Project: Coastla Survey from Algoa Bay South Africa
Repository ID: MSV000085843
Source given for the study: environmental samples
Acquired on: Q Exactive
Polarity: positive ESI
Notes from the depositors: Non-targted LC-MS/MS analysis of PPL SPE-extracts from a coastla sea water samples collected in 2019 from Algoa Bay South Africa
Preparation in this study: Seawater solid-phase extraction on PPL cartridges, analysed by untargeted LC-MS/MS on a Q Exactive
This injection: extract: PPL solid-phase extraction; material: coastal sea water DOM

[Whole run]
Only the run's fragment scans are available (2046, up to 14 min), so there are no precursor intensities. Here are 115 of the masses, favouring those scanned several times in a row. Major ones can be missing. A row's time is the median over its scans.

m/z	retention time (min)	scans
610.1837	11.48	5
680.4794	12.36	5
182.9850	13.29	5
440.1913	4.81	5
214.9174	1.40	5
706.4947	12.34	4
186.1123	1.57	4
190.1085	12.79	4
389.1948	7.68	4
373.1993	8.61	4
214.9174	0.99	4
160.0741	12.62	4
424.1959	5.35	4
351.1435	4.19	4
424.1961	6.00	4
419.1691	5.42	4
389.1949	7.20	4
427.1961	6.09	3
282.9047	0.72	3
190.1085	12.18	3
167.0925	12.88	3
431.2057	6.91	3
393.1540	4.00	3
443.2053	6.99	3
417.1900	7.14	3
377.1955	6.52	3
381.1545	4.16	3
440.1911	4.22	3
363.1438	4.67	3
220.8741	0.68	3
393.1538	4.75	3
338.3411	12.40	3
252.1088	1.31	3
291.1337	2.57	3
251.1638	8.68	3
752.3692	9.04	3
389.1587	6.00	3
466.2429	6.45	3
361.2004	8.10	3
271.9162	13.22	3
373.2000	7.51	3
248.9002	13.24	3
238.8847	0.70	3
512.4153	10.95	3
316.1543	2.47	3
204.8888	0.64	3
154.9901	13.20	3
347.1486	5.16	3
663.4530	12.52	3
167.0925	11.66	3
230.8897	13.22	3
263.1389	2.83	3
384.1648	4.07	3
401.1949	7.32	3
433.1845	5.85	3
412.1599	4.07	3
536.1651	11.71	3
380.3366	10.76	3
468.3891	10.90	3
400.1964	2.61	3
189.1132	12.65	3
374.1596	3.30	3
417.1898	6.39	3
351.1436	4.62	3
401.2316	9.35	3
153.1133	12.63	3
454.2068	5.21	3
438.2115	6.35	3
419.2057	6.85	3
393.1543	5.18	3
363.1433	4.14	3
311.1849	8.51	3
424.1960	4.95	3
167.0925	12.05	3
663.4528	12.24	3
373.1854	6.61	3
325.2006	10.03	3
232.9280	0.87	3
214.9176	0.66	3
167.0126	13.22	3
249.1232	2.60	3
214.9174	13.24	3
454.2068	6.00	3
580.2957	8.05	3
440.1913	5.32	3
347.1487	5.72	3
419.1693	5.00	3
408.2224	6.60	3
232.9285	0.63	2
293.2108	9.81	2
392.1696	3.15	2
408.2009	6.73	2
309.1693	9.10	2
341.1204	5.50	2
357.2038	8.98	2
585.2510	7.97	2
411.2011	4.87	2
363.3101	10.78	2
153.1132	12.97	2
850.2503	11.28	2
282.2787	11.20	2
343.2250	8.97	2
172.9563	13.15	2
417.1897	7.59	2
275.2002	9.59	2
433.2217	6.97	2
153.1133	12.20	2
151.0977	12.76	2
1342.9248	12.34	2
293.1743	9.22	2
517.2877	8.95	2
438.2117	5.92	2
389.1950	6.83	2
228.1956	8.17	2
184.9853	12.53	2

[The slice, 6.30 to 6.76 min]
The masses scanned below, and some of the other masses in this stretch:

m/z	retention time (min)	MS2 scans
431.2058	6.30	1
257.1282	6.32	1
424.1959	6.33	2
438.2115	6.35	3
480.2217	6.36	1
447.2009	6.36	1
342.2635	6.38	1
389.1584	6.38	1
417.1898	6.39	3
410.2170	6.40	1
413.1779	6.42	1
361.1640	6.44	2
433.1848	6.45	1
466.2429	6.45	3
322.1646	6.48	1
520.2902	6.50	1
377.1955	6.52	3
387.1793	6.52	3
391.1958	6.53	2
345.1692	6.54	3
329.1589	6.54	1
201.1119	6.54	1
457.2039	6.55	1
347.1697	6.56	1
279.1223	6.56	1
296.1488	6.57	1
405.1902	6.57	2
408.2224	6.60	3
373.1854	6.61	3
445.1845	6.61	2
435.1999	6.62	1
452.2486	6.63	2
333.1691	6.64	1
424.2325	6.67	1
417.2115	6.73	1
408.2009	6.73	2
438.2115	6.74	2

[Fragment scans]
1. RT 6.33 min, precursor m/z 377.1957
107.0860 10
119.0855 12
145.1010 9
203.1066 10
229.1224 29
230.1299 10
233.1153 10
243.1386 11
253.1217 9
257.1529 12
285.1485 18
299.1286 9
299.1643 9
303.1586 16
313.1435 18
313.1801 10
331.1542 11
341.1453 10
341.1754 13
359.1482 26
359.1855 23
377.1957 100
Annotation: Ion C21H29O6+, likely [M+H]+ of C21H28O6; structure open.
Candidates for C21H28O6 [M+H]+, with the chance of each:
  C=C(C)C1CC=C(C(=O)OCC)CC(=O)CC2(C)CC(=O)C(CC(=O)C1)O2 0.07
  COC1=C(C)C2CC(=O)OC3CC4C(C)CC(=O)C(O)C4(C)C(C1=O)C32C 0.03
  none of these 0.90
Peak assignments:
  m/z 377.1957 precursor
  m/z 359.1855 C21H27O5+ (loss of H2O)
  m/z 341.1754 C21H25O4+ (loss of 2 H2O)
  m/z 331.1542 C19H23O5+ (loss of C2H6O)
  m/z 313.1801 C20H25O3+ (loss of CH2O2 + H2O)
  m/z 313.1435 C19H21O4+
  m/z 299.1643 C19H23O3+ (loss of C2H6O3)
  m/z 299.1286 C18H19O4+
  m/z 285.1485 C18H21O3+ (loss of C3H8O3)
  m/z 243.1386 C16H19O2+
  m/z 230.1299 C15H18O2+•
  m/z 229.1224 C15H17O2+
  m/z 203.1066 C13H15O2+
  m/z 145.1010 C11H13+
  m/z 119.0855 C9H11+
  m/z 107.0860 C8H11+

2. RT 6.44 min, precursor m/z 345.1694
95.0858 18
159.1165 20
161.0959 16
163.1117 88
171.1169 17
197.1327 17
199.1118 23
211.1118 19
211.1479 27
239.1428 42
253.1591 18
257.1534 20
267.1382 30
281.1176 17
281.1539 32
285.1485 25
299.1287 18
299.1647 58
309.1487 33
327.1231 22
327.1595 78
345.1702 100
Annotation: Ion formula C20H25O5+; adduct and structure open.
Peak assignments:
  m/z 345.1702 precursor
  m/z 327.1595 C20H23O4+ (loss of H2O)
  m/z 309.1487 C20H21O3+ (loss of 2 H2O)
  m/z 299.1647 C19H23O3+ (loss of CH2O2)
  m/z 299.1287 C18H19O4+ (loss of C2H6O)
  m/z 285.1485 C18H21O3+ (loss of C2H4O2)
  m/z 281.1539 C19H21O2+ (loss of CH2O2 + H2O)
  m/z 281.1176 C18H17O3+
  m/z 267.1382 C18H19O2+ (loss of C2H6O3)
  m/z 257.1534 C17H21O2+ (loss of C3H4O3)
  m/z 253.1591 C18H21O+ (loss of C2H4O4)
  m/z 239.1428 C17H19O+
  m/z 211.1479 C16H19+
  m/z 211.1118 C15H15O+
  m/z 199.1118 C14H15O+
  m/z 197.1327 C15H17+
  m/z 171.1169 C13H15+
  m/z 163.1117 C11H15O+
  m/z 161.0959 C11H13O+
  m/z 159.1165 C12H15+
  m/z 95.0858 C7H11+

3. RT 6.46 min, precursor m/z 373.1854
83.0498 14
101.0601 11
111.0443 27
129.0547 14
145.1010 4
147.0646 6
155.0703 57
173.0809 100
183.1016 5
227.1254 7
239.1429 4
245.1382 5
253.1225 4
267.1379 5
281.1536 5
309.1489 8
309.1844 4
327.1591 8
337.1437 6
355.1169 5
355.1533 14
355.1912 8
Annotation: Ion formula C18H29O8+; adduct and structure open. Another ion of the same compound would help confirm this.
Peak assignments:
  m/z 245.1382 C12H21O5+
  m/z 239.1429 C17H19O+
  m/z 183.1016 C10H15O3+
  m/z 173.0809 C8H13O4+
  m/z 155.0703 C8H11O3+
  m/z 147.0646 C6H11O4+
  m/z 145.1010 C11H13+
  m/z 129.0547 C6H9O3+
  m/z 111.0443 C6H7O2+
  m/z 101.0601 C5H9O2+
  m/z 83.0498 C5H7O+

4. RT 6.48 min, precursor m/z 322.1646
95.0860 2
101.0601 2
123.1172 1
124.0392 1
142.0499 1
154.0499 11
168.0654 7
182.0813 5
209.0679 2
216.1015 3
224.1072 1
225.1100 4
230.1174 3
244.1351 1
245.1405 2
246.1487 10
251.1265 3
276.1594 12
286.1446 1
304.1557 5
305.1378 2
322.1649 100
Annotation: Ion C17H24NO5+, likely [M+H]+ of C17H23NO5; structure open.
Peak assignments:
  m/z 322.1649 precursor
  m/z 304.1557 C17H22NO4+ (loss of H2O)
  m/z 286.1446 C17H20NO3+ (loss of 2 H2O)
  m/z 276.1594 C16H22NO3+ (loss of CH2O2)
  m/z 246.1487 C15H20NO2+ (loss of C2H4O3)
  m/z 230.1174 C14H16NO2+ (loss of C3H8O3)
  m/z 224.1072 C15H14NO+
  m/z 216.1015 C13H14NO2+
  m/z 209.0679 C10H11NO4+•
  m/z 182.0813 C9H12NO3+
  m/z 168.0654 C8H10NO3+
  m/z 154.0499 C7H8NO3+
  m/z 142.0499 C6H8NO3+
  m/z 124.0392 C6H6NO2+
  m/z 123.1172 C9H15+
  m/z 101.0601 C5H9O2+
  m/z 95.0860 C7H11+

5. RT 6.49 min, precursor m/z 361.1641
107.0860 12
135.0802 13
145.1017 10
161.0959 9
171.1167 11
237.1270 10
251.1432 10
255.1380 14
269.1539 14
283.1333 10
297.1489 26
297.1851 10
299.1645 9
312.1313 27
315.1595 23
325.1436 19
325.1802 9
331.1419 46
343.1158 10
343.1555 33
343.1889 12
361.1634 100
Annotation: Ion C20H25O6+, likely [M+H]+ of C20H24O6; structure open.
Candidates, with the chance of each:
  Quassinol, CC1=C(O)C2OC3(O)C(=O)CC(C)C4CC5OC(=O)C=C1C5(C)C2C43C as [M+H]+ 0.07
  Shinjulactone A, C=C1C(O)C2(O)OCC34C(CC5C(C)=CC(O)C(O)C5(C)C23)OC(=O)CC14 as [M+H-H2O]+ 0.04
  none of these 0.89
Peak assignments:
  m/z 361.1634 precursor
  m/z 343.1555 C20H23O5+ (loss of H2O)
  m/z 325.1436 C20H21O4+ (loss of 2 H2O)
  m/z 315.1595 C19H23O4+ (loss of CH2O2)
  m/z 299.1645 C19H23O3+ (loss of CH2O3)
  m/z 297.1489 C19H21O3+ (loss of CH2O2 + H2O)
  m/z 283.1333 C18H19O3+ (loss of C2H6O3)
  m/z 269.1539 C18H21O2+ (loss of C2H4O4)
  m/z 255.1380 C17H19O2+
  m/z 251.1432 C18H19O+
  m/z 237.1270 C17H17O+
  m/z 171.1167 C13H15+
  m/z 161.0959 C11H13O+
  m/z 145.1017 C11H13+
  m/z 107.0860 C8H11+

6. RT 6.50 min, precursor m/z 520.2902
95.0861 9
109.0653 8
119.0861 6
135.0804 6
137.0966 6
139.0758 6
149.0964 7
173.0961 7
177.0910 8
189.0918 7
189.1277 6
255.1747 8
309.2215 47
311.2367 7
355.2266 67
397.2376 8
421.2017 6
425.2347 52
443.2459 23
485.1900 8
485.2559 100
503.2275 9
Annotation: Low-mass fragments fit 173.0961 C12H13O+, 149.0964 C10H13O+, 139.0758 C8H11O2+, 137.0966 C9H13O+, 119.0861 C9H11+, 109.0653 C7H9O+, 95.0861 C7H11+.

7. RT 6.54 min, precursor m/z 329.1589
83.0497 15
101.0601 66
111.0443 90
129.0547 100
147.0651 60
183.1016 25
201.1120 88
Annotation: Ion formula C16H25O7+; adduct and structure open.
Candidates for C16H26O8 [M+H-H2O]+, with the chance of each:
  6-[4-(5-carboxypentanoyloxy)butoxy]-6-oxohexanoic acid, O=C(O)CCCCC(=O)OCCCCOC(=O)CCCCC(=O)O 0.27
  6-[3-(5-carboxypentanoyloxy)butoxy]-6-oxohexanoic acid, CC(CCOC(=O)CCCCC(=O)O)OC(=O)CCCCC(=O)O 0.12
  CC(COC(=O)CCCCC(=O)O)COC(=O)CCCCC(=O)O 0.12
  none of these 0.49
Peak assignments:
  m/z 201.1120 C10H17O4+
  m/z 183.1016 C10H15O3+
  m/z 147.0651 C6H11O4+
  m/z 129.0547 C6H9O3+
  m/z 111.0443 C6H7O2+
  m/z 101.0601 C5H9O2+
  m/z 83.0497 C5H7O+

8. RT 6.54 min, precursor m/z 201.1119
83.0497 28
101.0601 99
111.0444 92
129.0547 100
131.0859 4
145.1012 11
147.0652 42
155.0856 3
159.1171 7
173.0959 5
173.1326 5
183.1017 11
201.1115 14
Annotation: Ion formula C10H17O4+; adduct and structure open.
Peak assignments:
  m/z 201.1115 precursor
  m/z 183.1017 C10H15O3+ (loss of H2O)
  m/z 147.0652 C6H11O4+ (loss of C4H6)
  m/z 129.0547 C6H9O3+ (loss of C4H8O)
  m/z 111.0444 C6H7O2+ (loss of C4H10O2)
  m/z 101.0601 C5H9O2+
  m/z 83.0497 C5H7O+

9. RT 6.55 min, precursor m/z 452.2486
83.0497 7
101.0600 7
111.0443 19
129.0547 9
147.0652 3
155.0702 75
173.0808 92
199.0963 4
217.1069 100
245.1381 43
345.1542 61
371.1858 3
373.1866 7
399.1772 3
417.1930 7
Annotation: Ion C20H38NO10+, likely [M+NH4]+ of C20H34O10; structure open. Class: Carboxylic acids and derivatives.
Peak assignments:
  m/z 373.1866 C18H29O8+
  m/z 245.1381 C12H21O5+
  m/z 217.1069 C10H17O5+
  m/z 199.0963 C10H15O4+
  m/z 173.0808 C8H13O4+
  m/z 155.0702 C8H11O3+
  m/z 129.0547 C6H9O3+
  m/z 111.0443 C6H7O2+
  m/z 101.0600 C5H9O2+
  m/z 83.0497 C5H7O+

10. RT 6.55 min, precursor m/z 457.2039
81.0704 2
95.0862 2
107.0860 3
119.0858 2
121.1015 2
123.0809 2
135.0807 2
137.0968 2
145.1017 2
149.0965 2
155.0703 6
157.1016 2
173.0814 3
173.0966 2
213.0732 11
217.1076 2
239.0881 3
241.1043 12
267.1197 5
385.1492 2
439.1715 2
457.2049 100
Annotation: Appears at about the same time as scan 9, and together they fit one molecule, C20H34O10, as [M+NH4]+ there and [M+Na]+ here. That would make the ion C20H34NaO10+.
Peak assignments:
  m/z 457.2049 precursor
  m/z 241.1043 C10H18NaO5+
  m/z 217.1076 C10H17O5+
  m/z 213.0732 C8H14NaO5+
  m/z 173.0966 C12H13O+
  m/z 173.0814 C8H13O4+
  m/z 157.1016 C12H13+
  m/z 155.0703 C8H11O3+
  m/z 149.0965 C10H13O+
  m/z 145.1017 C11H13+
  m/z 137.0968 C9H13O+
  m/z 123.0809 C8H11O+
  m/z 121.1015 C9H13+
  m/z 119.0858 C9H11+
  m/z 107.0860 C8H11+
  m/z 95.0862 C7H11+
  m/z 81.0704 C6H9+

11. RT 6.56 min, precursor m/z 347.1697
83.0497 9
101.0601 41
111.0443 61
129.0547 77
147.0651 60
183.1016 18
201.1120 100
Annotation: Ion C16H27O8+, likely [M+H]+ of C16H26O8; structure open.
Candidates for C16H26O8 [M+H]+, with the chance of each:
  6-[4-(5-carboxypentanoyloxy)butoxy]-6-oxohexanoic acid, O=C(O)CCCCC(=O)OCCCCOC(=O)CCCCC(=O)O 0.46
  6-[3-(5-carboxypentanoyloxy)butoxy]-6-oxohexanoic acid, CC(CCOC(=O)CCCCC(=O)O)OC(=O)CCCCC(=O)O 0.15
  CC(COC(=O)CCCCC(=O)O)COC(=O)CCCCC(=O)O 0.05
  none of these 0.34
Peak assignments:
  m/z 201.1120 C10H17O4+
  m/z 183.1016 C10H15O3+
  m/z 147.0651 C6H11O4+
  m/z 129.0547 C6H9O3+
  m/z 111.0443 C6H7O2+
  m/z 101.0601 C5H9O2+
  m/z 83.0497 C5H7O+

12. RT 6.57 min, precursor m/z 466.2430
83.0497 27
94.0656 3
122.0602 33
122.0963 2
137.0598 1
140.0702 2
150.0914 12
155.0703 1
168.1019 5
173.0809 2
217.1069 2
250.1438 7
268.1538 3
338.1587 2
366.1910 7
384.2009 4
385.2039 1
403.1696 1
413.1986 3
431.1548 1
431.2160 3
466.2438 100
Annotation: Ion formula C24H36NO8+; adduct and structure open.
Peak assignments:
  m/z 466.2438 precursor
  m/z 366.1910 C19H28NO6+
  m/z 250.1438 C14H20NO3+
  m/z 217.1069 C10H17O5+
  m/z 173.0809 C8H13O4+
  m/z 168.1019 C9H14NO2+
  m/z 150.0914 C9H12NO+
  m/z 140.0702 C7H10NO2+
  m/z 137.0598 C8H9O2+
  m/z 122.0963 C8H12N+
  m/z 122.0602 C7H8NO+
  m/z 94.0656 C6H8N+
  m/z 83.0497 C5H7O+

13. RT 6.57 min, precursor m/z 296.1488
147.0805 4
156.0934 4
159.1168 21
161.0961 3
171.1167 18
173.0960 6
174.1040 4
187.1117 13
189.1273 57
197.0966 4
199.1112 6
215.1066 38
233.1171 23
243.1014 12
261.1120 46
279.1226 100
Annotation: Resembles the [M+NH4]+ spectrum of Ambrosic acid (C=C(C(=O)O)C1CC2(C)C(=O)CCC23OC1CC3C, m/z 282.1700); the precursor differs by +O -H2. Ion C15H22NO5+, neutral C15H18O5. The formula is firmer than the structure.
Peak assignments:
  m/z 279.1226 C15H19O5+ (loss of NH3)
  m/z 261.1120 C15H17O4+ (loss of H2O + NH3)
  m/z 243.1014 C15H15O3+ (loss of 2 H2O + NH3)
  m/z 233.1171 C14H17O3+ (loss of CH5NO2)
  m/z 215.1066 C14H15O2+
  m/z 199.1112 C14H15O+
  m/z 197.0966 C14H13O+
  m/z 187.1117 C13H15O+
  m/z 173.0960 C12H13O+
  m/z 161.0961 C11H13O+
  m/z 159.1168 C12H15+
  m/z 147.0805 C10H11O+

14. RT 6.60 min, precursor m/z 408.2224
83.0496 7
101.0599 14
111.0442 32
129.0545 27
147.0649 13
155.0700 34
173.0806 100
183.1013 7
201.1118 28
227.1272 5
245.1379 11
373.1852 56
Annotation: Ion C18H34NO9+, likely [M+NH4]+ of C18H30O9; structure open.
Candidates for C18H30O9 [M+NH4]+, with the chance of each:
  O=C(O)CCCCC(=O)OCCCCOC(=O)CCCCC(=O)OCCO (in silico) 0.13
  none of these 0.87
Peak assignments:
  m/z 245.1379 C12H21O5+
  m/z 201.1118 C10H17O4+
  m/z 183.1013 C10H15O3+
  m/z 173.0806 C8H13O4+
  m/z 155.0700 C8H11O3+
  m/z 147.0649 C6H11O4+
  m/z 129.0545 C6H9O3+
  m/z 111.0442 C6H7O2+
  m/z 101.0599 C5H9O2+
  m/z 83.0496 C5H7O+

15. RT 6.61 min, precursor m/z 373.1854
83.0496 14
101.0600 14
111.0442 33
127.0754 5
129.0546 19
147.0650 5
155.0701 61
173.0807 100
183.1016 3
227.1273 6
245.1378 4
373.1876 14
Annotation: Appears at about the same time as scan 14, and together they fit one molecule, C18H30O9, as [M+NH4]+ there and [M+H-H2O]+ here. That would make the ion C18H29O8+.
Peak assignments:
  m/z 373.1876 precursor
  m/z 245.1378 C12H21O5+
  m/z 227.1273 C12H19O4+
  m/z 173.0807 C8H13O4+
  m/z 155.0701 C8H11O3+
  m/z 147.0650 C6H11O4+
  m/z 129.0546 C6H9O3+
  m/z 127.0754 C7H11O2+
  m/z 111.0442 C6H7O2+
  m/z 101.0600 C5H9O2+
  m/z 83.0496 C5H7O+

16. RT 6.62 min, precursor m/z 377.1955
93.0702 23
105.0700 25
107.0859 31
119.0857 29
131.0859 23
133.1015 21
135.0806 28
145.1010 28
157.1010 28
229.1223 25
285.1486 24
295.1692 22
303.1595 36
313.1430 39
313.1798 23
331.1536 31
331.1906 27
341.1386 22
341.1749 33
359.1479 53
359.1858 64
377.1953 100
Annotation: Ion C21H29O6+, likely [M+H]+ of C21H28O6; structure open.
Candidates for C21H28O6 [M+H]+, with the chance of each:
  C=C(C)C1CC=C(C(=O)OCC)CC(=O)CC2(C)CC(=O)C(CC(=O)C1)O2 0.07
  COC1=C(C)C2CC(=O)OC3CC4C(C)CC(=O)C(O)C4(C)C(C1=O)C32C 0.03
  none of these 0.90
Peak assignments:
  m/z 377.1953 precursor
  m/z 359.1858 C21H27O5+ (loss of H2O)
  m/z 341.1749 C21H25O4+ (loss of 2 H2O)
  m/z 331.1906 C20H27O4+ (loss of CH2O2)
  m/z 331.1536 C19H23O5+ (loss of C2H6O)
  m/z 313.1798 C20H25O3+ (loss of CH2O2 + H2O)
  m/z 303.1595 C18H23O4+ (loss of C3H6O2)
  m/z 295.1692 C20H23O2+
  m/z 285.1486 C18H21O3+ (loss of C3H8O3)
  m/z 229.1223 C15H17O2+
  m/z 157.1010 C12H13+
  m/z 145.1010 C11H13+
  m/z 133.1015 C10H13+
  m/z 131.0859 C10H11+
  m/z 119.0857 C9H11+
  m/z 107.0859 C8H11+
  m/z 105.0700 C8H9+
  m/z 93.0702 C7H9+

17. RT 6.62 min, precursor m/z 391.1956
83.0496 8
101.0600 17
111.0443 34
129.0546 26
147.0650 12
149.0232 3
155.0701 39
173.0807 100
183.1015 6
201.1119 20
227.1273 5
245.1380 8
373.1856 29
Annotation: Comes out with scan 14, and the two masses fit one molecule, C18H30O9, as [M+NH4]+ there and [M+H]+ here. So this ion is probably C18H31O9+.
Peak assignments:
  m/z 373.1856 C18H29O8+ (loss of H2O)
  m/z 245.1380 C12H21O5+
  m/z 227.1273 C12H19O4+
  m/z 201.1119 C10H17O4+
  m/z 183.1015 C10H15O3+
  m/z 173.0807 C8H13O4+
  m/z 155.0701 C8H11O3+
  m/z 147.0650 C6H11O4+
  m/z 129.0546 C6H9O3+
  m/z 111.0443 C6H7O2+
  m/z 101.0600 C5H9O2+
  m/z 83.0496 C5H7O+

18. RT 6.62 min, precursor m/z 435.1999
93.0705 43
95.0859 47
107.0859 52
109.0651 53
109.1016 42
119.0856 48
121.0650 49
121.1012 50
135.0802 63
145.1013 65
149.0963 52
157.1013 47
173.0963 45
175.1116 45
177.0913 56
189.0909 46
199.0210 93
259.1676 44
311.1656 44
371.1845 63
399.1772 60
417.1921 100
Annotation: Best ion formula, uncertain: C23H31O8+. Another ion of the same compound would help confirm this.
Peak assignments:
  m/z 417.1921 C23H29O7+ (loss of H2O)
  m/z 311.1656 C20H23O3+
  m/z 189.0909 C12H13O2+
  m/z 177.0913 C11H13O2+
  m/z 175.1116 C12H15O+
  m/z 173.0963 C12H13O+
  m/z 157.1013 C12H13+
  m/z 149.0963 C10H13O+
  m/z 145.1013 C11H13+
  m/z 121.1012 C9H13+
  m/z 121.0650 C8H9O+
  m/z 119.0856 C9H11+
  m/z 109.1016 C8H13+
  m/z 109.0651 C7H9O+
  m/z 107.0859 C8H11+
  m/z 95.0859 C7H11+
  m/z 93.0705 C7H9+

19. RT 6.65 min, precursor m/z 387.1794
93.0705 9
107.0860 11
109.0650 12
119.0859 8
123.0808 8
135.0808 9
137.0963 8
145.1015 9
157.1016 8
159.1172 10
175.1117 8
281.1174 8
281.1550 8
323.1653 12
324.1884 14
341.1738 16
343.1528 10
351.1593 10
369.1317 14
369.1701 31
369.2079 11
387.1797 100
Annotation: Ion formula C22H27O6+; adduct and structure open.
Peak assignments:
  m/z 387.1797 precursor
  m/z 369.1701 C22H25O5+ (loss of H2O)
  m/z 351.1593 C22H23O4+ (loss of 2 H2O)
  m/z 323.1653 C21H23O3+ (loss of CH2O2 + H2O)
  m/z 281.1550 C19H21O2+
  m/z 281.1174 C18H17O3+
  m/z 175.1117 C12H15O+
  m/z 159.1172 C12H15+
  m/z 157.1016 C12H13+
  m/z 145.1015 C11H13+
  m/z 137.0963 C9H13O+
  m/z 123.0808 C8H11O+
  m/z 119.0859 C9H11+
  m/z 109.0650 C7H9O+
  m/z 107.0860 C8H11+
  m/z 93.0705 C7H9+

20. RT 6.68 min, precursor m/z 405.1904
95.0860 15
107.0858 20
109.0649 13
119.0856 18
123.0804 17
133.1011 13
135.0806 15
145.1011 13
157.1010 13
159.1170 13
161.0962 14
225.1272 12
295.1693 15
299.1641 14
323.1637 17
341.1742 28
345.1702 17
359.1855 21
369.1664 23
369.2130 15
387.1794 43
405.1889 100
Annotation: Neutral losses: CH2O2 to 359.1855, C2H4O2 to 345.1702, C6H12O6 to 225.1272. Low-mass fragments fit 159.1170 C12H15+, 157.1010 C12H13+, 145.1011 C11H13+, 133.1011 C10H13+, 123.0804 C8H11O+, 119.0856 C9H11+, 109.0649 C7H9O+, 107.0858 C8H11+, 95.0860 C7H11+.

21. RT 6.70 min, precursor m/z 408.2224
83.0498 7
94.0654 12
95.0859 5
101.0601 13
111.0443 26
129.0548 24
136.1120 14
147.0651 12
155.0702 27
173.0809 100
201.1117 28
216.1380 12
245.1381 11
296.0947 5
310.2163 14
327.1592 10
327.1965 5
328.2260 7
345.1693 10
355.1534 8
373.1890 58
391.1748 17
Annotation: Ion C18H34NO9+, likely [M+NH4]+ of C18H30O9; structure open.
Candidates for C18H30O9 [M+NH4]+, with the chance of each:
  O=C(O)CCCCC(=O)OCCCCOC(=O)CCCCC(=O)OCCO (in silico) 0.13
  none of these 0.87
Peak assignments:
  m/z 245.1381 C12H21O5+
  m/z 216.1380 C14H18NO+
  m/z 201.1117 C10H17O4+
  m/z 173.0809 C8H13O4+
  m/z 155.0702 C8H11O3+
  m/z 147.0651 C6H11O4+
  m/z 129.0548 C6H9O3+
  m/z 111.0443 C6H7O2+
  m/z 101.0601 C5H9O2+
  m/z 95.0859 C7H11+
  m/z 83.0498 C5H7O+

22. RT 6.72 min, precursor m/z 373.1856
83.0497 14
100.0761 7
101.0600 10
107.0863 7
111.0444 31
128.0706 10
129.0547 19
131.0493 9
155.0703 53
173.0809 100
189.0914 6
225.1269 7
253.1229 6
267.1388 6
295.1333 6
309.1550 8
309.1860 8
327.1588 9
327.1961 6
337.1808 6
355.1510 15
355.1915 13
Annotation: Appears at about the same time as scan 14, and the two masses fit one molecule, C18H30O9, as [M+NH4]+ there and [M+H-H2O]+ here. That would make the ion C18H29O8+.
Candidates for C18H28O8 [M+H]+, with the chance of each:
  O=C1CCCCC(=O)OCCOC(=O)CCCCC(=O)OCCCCO1 (in silico) 0.10
  none of these 0.90
Peak assignments:
  m/z 309.1550 C13H25O8+ (loss of C5H4)
  m/z 253.1229 C17H17O2+
  m/z 225.1269 C16H17O+
  m/z 189.0914 C12H13O2+
  m/z 173.0809 C8H13O4+
  m/z 155.0703 C8H11O3+
  m/z 131.0493 C9H7O+
  m/z 129.0547 C6H9O3+
  m/z 111.0444 C6H7O2+
  m/z 107.0863 C8H11+
  m/z 101.0600 C5H9O2+
  m/z 83.0497 C5H7O+

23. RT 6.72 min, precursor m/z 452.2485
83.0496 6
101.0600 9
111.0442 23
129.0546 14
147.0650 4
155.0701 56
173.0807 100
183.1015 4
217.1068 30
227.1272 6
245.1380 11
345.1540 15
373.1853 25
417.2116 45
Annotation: Ion C20H38NO10+, likely [M+NH4]+ of C20H34O10; structure open. Class: Carboxylic acids and derivatives.
Peak assignments:
  m/z 417.2116 C20H33O9+ (loss of H2O + NH3)
  m/z 373.1853 C18H29O8+
  m/z 245.1380 C12H21O5+
  m/z 217.1068 C10H17O5+
  m/z 183.1015 C10H15O3+
  m/z 173.0807 C8H13O4+
  m/z 155.0701 C8H11O3+
  m/z 129.0546 C6H9O3+
  m/z 111.0442 C6H7O2+
  m/z 101.0600 C5H9O2+
  m/z 83.0496 C5H7O+

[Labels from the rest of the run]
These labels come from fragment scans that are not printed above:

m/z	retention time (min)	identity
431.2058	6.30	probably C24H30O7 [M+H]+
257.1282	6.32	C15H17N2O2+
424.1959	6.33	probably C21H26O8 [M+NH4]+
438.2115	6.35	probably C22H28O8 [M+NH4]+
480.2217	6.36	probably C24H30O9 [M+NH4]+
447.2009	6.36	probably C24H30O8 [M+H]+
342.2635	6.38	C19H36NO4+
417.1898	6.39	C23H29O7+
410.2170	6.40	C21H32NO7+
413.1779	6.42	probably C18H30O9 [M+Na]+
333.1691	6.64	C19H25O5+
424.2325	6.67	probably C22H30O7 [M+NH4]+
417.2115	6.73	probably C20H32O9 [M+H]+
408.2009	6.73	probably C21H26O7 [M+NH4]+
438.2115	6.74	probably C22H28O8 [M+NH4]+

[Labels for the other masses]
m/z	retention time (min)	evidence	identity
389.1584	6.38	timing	probably [M+H-H2O]+ of the molecule that gives 424.1959 (C21H26O8)
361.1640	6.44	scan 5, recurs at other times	probably C20H24O6 [M+H]+ (perhaps background, or a peak's tail)
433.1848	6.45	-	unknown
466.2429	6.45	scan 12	C24H36NO8+
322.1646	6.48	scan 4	probably C17H23NO5 [M+H]+
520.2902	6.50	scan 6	unknown
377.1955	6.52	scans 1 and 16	probably C21H28O6 [M+H]+
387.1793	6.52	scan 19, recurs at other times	C22H27O6+ (perhaps background, or a peak's tail)
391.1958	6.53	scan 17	probably C18H30O9 [M+H]+
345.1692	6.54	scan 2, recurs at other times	C20H25O5+ (perhaps background, or a peak's tail)
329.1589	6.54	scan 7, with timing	probably [M+H-H2O]+ of the molecule that gives 347.1697 (C16H26O8)
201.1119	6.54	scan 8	C10H17O4+
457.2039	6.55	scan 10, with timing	probably [M+Na]+ of the molecule that gives 452.2486 (C20H34O10)
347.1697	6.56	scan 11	probably C16H26O8 [M+H]+
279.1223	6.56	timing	probably [M+H]+ of the molecule that gives 296.1488 (C15H18O5)
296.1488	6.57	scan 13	probably C15H18O5 [M+NH4]+
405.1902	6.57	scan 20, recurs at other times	unknown (perhaps background, or a peak's tail)
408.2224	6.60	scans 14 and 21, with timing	probably [M+NH4]+ of the molecule that gives 391.1958 (C18H30O9)
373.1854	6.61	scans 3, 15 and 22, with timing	probably [M+H-H2O]+ of the molecule that gives 391.1958 (C18H30O9)
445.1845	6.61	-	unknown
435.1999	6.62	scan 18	tentatively C23H31O8+
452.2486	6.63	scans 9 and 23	probably C20H34O10 [M+NH4]+

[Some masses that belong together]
- At 6.33 min, 2 masses probably come from one molecule, C21H26O8: 424.1959 [M+NH4]+ and 389.1584 [M+H-H2O]+.
- At 6.53 min, 3 masses probably come from one molecule, C18H30O9: 391.1958 [M+H]+, 408.2224 [M+NH4]+ and 373.1854 [M+H-H2O]+.
- At 6.56 min, 2 masses probably come from one molecule, C16H26O8: 347.1697 [M+H]+ and 329.1589 [M+H-H2O]+.
- At 6.57 min, 2 masses probably come from one molecule, C15H18O5: 296.1488 [M+NH4]+ and 279.1223 [M+H]+.
- At 6.63 min, 2 masses probably come from one molecule, C20H34O10: 452.2486 [M+NH4]+ and 457.2039 [M+Na]+.